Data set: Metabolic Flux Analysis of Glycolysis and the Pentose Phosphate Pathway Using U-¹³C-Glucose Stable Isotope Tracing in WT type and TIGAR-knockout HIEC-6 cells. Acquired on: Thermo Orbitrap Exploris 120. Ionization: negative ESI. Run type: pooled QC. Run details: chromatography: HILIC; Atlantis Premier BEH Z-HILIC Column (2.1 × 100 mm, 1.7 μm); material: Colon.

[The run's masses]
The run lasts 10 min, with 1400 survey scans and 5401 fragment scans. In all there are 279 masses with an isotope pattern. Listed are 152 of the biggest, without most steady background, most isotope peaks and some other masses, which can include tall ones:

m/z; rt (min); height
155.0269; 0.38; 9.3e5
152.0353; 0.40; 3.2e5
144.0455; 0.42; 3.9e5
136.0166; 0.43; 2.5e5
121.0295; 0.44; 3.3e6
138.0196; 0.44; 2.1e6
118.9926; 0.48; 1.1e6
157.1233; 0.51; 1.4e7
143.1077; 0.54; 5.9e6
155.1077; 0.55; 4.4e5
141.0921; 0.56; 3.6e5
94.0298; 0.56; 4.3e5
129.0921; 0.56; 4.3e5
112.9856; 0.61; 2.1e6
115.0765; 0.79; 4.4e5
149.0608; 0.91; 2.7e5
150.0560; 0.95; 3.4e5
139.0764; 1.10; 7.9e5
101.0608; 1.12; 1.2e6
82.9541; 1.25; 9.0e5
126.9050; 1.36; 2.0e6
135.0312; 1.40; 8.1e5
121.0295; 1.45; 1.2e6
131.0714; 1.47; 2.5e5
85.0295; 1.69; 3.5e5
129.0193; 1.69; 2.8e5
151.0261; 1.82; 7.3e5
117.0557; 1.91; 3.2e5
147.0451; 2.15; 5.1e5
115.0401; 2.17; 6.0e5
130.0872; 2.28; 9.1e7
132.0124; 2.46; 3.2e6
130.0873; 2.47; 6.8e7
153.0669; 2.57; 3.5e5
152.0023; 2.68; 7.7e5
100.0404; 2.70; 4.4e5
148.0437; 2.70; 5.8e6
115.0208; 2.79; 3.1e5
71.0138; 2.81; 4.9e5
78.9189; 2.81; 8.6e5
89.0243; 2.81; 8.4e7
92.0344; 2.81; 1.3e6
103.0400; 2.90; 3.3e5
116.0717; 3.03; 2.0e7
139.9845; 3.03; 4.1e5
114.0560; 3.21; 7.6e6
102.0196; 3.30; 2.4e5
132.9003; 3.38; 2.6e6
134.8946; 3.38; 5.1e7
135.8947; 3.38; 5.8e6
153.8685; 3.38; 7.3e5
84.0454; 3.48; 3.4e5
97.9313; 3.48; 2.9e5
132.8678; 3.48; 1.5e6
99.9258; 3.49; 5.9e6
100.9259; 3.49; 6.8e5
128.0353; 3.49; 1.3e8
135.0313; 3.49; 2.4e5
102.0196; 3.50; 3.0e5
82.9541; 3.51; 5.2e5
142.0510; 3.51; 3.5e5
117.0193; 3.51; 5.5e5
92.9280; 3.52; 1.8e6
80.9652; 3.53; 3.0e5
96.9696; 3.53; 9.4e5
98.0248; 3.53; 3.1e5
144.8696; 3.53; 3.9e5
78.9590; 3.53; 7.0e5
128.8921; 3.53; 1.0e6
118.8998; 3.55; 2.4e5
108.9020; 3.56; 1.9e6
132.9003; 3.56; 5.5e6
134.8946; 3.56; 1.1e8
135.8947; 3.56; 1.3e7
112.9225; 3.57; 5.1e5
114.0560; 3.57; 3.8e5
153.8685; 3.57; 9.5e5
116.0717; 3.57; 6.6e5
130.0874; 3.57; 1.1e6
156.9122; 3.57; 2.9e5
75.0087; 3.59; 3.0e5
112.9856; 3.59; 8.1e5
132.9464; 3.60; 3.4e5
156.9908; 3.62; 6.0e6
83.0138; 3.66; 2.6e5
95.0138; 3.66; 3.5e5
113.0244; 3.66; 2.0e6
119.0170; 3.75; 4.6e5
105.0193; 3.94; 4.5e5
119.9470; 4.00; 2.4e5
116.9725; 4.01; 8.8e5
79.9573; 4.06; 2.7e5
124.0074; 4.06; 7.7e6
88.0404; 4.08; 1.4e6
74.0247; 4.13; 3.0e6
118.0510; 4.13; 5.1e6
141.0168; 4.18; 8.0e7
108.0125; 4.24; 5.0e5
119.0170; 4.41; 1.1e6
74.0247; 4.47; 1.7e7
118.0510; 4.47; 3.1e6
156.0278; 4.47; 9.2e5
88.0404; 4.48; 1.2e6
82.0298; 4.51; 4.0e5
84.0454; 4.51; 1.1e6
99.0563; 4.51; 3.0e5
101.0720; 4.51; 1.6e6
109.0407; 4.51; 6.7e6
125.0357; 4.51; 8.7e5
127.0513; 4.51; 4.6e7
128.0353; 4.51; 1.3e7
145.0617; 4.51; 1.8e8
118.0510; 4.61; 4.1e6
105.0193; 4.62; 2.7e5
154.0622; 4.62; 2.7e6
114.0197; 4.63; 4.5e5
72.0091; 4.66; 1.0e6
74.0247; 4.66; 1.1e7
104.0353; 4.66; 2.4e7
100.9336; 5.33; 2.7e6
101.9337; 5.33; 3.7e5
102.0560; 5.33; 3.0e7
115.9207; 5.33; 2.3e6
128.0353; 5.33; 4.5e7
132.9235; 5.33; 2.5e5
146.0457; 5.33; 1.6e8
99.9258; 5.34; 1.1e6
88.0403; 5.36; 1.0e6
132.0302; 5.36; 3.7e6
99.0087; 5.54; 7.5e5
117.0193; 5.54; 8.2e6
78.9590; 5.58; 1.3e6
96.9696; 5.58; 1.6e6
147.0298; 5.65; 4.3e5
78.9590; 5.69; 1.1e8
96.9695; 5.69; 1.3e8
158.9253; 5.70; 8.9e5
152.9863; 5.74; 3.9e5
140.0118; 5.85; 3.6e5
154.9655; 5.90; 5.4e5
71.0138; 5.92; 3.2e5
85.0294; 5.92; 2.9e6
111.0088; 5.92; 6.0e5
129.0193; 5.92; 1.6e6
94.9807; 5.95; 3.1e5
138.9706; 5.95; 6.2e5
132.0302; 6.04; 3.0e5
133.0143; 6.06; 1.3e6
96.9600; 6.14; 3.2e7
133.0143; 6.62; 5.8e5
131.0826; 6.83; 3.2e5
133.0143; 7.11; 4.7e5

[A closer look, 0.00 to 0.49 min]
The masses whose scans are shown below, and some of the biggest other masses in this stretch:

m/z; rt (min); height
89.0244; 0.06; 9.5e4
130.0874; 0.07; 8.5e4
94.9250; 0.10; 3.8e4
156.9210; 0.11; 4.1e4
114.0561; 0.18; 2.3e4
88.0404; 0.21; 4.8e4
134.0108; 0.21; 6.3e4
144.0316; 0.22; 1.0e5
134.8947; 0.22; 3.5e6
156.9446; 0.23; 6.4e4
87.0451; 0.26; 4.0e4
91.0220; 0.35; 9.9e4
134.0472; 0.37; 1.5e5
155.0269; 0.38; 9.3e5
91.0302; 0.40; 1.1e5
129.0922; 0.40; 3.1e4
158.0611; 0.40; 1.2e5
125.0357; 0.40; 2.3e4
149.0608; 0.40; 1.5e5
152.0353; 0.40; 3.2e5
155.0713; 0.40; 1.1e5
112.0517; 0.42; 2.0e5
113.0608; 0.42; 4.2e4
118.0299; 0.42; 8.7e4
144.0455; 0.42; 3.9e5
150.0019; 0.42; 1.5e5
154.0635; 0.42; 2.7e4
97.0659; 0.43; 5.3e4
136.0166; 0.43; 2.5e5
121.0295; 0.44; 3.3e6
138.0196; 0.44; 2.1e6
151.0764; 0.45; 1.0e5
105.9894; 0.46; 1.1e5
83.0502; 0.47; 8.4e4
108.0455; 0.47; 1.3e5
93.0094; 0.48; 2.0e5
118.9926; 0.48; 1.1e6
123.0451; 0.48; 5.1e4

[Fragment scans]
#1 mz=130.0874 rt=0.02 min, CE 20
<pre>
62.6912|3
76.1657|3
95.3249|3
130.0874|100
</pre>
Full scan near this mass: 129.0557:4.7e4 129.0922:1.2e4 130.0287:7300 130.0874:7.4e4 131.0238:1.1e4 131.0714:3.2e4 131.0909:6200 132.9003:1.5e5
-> Composition C6H12NO2-; not identified further. A better scan would help confirm this.

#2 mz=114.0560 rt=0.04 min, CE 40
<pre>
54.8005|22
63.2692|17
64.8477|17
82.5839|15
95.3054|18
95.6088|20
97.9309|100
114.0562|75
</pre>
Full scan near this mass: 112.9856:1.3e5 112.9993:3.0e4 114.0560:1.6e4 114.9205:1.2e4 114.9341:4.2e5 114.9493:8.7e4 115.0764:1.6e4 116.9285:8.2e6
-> Ion formula probably C5H8NO2-. A better scan would help confirm this. Much of the strong signal is not assigned to this ion.

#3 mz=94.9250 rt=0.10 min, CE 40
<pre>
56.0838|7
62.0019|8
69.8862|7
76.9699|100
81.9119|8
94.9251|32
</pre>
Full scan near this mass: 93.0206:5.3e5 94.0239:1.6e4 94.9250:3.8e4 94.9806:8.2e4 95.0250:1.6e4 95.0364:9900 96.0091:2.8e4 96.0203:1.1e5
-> Reads as inorganic or metal-containing ion. Estimated probability 0.65. The spectrum may be mixed.

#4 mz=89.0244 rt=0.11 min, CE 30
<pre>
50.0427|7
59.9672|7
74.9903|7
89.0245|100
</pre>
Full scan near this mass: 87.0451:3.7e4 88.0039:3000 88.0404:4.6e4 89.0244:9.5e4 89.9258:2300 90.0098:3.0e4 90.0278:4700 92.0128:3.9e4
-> Ion formula probably C3H5O3-.

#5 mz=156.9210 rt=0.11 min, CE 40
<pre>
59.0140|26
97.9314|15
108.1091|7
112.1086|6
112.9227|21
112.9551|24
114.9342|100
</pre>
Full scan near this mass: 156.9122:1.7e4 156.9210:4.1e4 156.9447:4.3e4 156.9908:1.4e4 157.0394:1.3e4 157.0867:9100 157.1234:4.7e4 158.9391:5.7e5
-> Reads as inorganic or metal-containing ion. Estimated probability 0.80. The spectrum may be mixed.

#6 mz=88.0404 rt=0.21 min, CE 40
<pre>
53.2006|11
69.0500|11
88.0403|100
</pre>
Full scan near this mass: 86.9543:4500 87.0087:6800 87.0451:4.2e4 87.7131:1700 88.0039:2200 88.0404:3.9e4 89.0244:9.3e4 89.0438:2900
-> Ion formula probably C3H6NO2-. A better scan would help confirm this.

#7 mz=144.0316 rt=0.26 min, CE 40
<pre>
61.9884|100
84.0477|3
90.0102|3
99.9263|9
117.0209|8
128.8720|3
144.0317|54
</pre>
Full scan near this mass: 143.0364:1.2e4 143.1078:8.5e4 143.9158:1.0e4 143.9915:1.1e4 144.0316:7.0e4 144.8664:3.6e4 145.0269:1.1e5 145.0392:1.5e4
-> Ion formula probably C6H2N5-. Much of the strong signal is not assigned to this ion.

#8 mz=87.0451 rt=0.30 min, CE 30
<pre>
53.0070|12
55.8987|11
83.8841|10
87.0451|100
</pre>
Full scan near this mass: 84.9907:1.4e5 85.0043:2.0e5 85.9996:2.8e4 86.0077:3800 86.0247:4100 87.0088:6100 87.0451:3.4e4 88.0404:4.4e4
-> Ion formula probably C4H7O2-.

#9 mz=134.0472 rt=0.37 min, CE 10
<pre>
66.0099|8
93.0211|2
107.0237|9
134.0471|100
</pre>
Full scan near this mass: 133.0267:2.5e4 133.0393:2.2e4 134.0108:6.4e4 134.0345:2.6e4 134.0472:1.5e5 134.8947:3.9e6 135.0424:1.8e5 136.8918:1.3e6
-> Composition C5H4N5-; not identified further. Estimated probability 1.00.

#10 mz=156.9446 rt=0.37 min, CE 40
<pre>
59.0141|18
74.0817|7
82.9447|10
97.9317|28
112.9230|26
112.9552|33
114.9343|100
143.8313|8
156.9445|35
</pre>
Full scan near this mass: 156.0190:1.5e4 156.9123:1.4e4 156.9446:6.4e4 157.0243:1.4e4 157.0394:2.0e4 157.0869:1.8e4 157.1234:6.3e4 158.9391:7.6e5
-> Reads as nickel adduct ion (NiC5H2NNa-). Estimated probability 0.86. The spectrum may be mixed.

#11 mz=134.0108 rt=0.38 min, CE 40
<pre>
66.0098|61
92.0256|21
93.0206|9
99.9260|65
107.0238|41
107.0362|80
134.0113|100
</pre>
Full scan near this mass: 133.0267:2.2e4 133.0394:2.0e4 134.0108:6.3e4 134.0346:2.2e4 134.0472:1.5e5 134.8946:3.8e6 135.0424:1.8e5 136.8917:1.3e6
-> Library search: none. Formula: undetermined. The spectrum may be mixed.

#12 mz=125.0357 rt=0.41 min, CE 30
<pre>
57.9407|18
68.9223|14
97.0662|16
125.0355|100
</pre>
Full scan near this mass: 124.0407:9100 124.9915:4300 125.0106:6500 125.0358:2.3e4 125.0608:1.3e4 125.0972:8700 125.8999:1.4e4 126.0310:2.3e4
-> Ion formula probably C5H5N2O2-. The spectrum may be mixed.

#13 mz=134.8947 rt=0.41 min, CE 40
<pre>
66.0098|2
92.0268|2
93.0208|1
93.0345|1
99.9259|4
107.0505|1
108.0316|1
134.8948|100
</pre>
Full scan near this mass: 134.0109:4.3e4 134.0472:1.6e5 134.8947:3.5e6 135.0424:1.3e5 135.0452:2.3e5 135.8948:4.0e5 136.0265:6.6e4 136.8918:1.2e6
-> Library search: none. Formula: undetermined.

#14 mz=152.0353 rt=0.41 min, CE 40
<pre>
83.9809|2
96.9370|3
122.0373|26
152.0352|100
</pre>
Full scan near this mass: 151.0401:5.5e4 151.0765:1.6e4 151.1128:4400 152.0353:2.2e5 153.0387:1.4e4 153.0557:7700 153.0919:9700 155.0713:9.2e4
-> Composition C7H6NO3-; not identified further.

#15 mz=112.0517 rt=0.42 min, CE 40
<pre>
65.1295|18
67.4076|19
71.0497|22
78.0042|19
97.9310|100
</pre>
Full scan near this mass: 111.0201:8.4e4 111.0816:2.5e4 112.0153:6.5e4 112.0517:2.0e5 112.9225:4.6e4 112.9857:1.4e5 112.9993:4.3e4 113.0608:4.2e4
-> Ion formula probably C4H6N3O-. Much of the strong signal is not assigned to this ion.

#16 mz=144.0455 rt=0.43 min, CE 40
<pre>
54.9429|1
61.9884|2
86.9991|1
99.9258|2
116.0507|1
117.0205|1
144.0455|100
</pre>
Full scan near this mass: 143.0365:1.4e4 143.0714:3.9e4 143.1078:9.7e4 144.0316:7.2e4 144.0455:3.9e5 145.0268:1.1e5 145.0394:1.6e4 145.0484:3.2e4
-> Composition C9H6NO-; not identified further.

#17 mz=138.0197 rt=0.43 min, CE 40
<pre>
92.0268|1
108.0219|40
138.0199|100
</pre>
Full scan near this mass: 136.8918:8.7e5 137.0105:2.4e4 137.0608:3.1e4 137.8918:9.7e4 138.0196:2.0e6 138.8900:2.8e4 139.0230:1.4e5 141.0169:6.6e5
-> Tentatively 4-Nitrophenol, O=[N+]([O-])c1ccc(O)cc1 (C6H5NO3, [M-H]-).

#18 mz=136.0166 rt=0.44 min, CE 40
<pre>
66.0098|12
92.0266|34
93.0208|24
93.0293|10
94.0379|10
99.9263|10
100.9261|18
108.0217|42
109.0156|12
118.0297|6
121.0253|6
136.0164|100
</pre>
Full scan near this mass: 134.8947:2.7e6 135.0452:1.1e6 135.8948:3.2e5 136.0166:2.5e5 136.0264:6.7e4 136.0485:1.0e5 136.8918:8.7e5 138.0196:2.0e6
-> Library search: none. Formula: undetermined. Mass differences fit CO to 108.0217, CO2 to 92.0266. The spectrum may be mixed.

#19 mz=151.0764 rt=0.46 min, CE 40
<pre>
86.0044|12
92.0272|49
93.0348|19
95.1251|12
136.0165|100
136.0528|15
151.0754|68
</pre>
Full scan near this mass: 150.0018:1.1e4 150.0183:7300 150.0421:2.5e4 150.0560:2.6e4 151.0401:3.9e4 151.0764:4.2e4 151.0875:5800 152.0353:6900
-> Likely formula C9H12O2 ([M-H]-, ion C9H11O2-). The spectrum may be mixed.

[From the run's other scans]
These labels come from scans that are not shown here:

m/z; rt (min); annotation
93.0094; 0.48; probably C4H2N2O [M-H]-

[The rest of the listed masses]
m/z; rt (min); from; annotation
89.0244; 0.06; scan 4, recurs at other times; tentatively C3H5O3- (perhaps background, or a peak's tail)
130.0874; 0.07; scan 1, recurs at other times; probably C6H12NO2- (perhaps background, or a peak's tail)
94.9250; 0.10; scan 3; probably an inorganic or metal-containing ion
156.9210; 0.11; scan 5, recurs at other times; probably an inorganic or metal-containing ion (perhaps background, or a peak's tail)
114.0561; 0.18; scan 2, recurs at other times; tentatively C5H8NO2- (the spectrum may be mixed) (perhaps background, or a peak's tail)
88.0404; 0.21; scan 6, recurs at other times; tentatively C3H6NO2- (perhaps background, or a peak's tail)
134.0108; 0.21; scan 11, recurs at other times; unknown (perhaps background, or a peak's tail)
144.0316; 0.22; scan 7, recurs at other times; tentatively C6H2N5- (the spectrum may be mixed) (perhaps background, or a peak's tail)
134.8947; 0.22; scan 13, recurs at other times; unknown (perhaps background, or a peak's tail)
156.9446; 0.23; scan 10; probably a nickel adduct ion
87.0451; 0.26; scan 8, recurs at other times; tentatively C4H7O2- (perhaps background, or a peak's tail)
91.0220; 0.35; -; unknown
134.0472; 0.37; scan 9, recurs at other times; C5H4N5- (perhaps background, or a peak's tail)
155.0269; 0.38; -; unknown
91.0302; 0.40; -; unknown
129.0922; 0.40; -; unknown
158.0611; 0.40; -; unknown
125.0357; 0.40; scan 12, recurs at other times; tentatively C5H5N2O2- (the spectrum may be mixed) (perhaps background, or a peak's tail)
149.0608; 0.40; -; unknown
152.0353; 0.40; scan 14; probably C7H6NO3-
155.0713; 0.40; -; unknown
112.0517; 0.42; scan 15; tentatively C4H6N3O- (the spectrum may be mixed)
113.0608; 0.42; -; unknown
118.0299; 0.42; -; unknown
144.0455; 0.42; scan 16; probably C9H6NO-
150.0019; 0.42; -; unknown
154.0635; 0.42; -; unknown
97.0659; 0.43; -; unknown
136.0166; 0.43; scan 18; unknown
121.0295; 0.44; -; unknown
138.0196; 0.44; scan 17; tentatively 4-Nitrophenol, C6H5NO3 [M-H]-, usually a lab contaminant
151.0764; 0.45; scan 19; probably C9H12O2 [M-H]- (the spectrum may be mixed)
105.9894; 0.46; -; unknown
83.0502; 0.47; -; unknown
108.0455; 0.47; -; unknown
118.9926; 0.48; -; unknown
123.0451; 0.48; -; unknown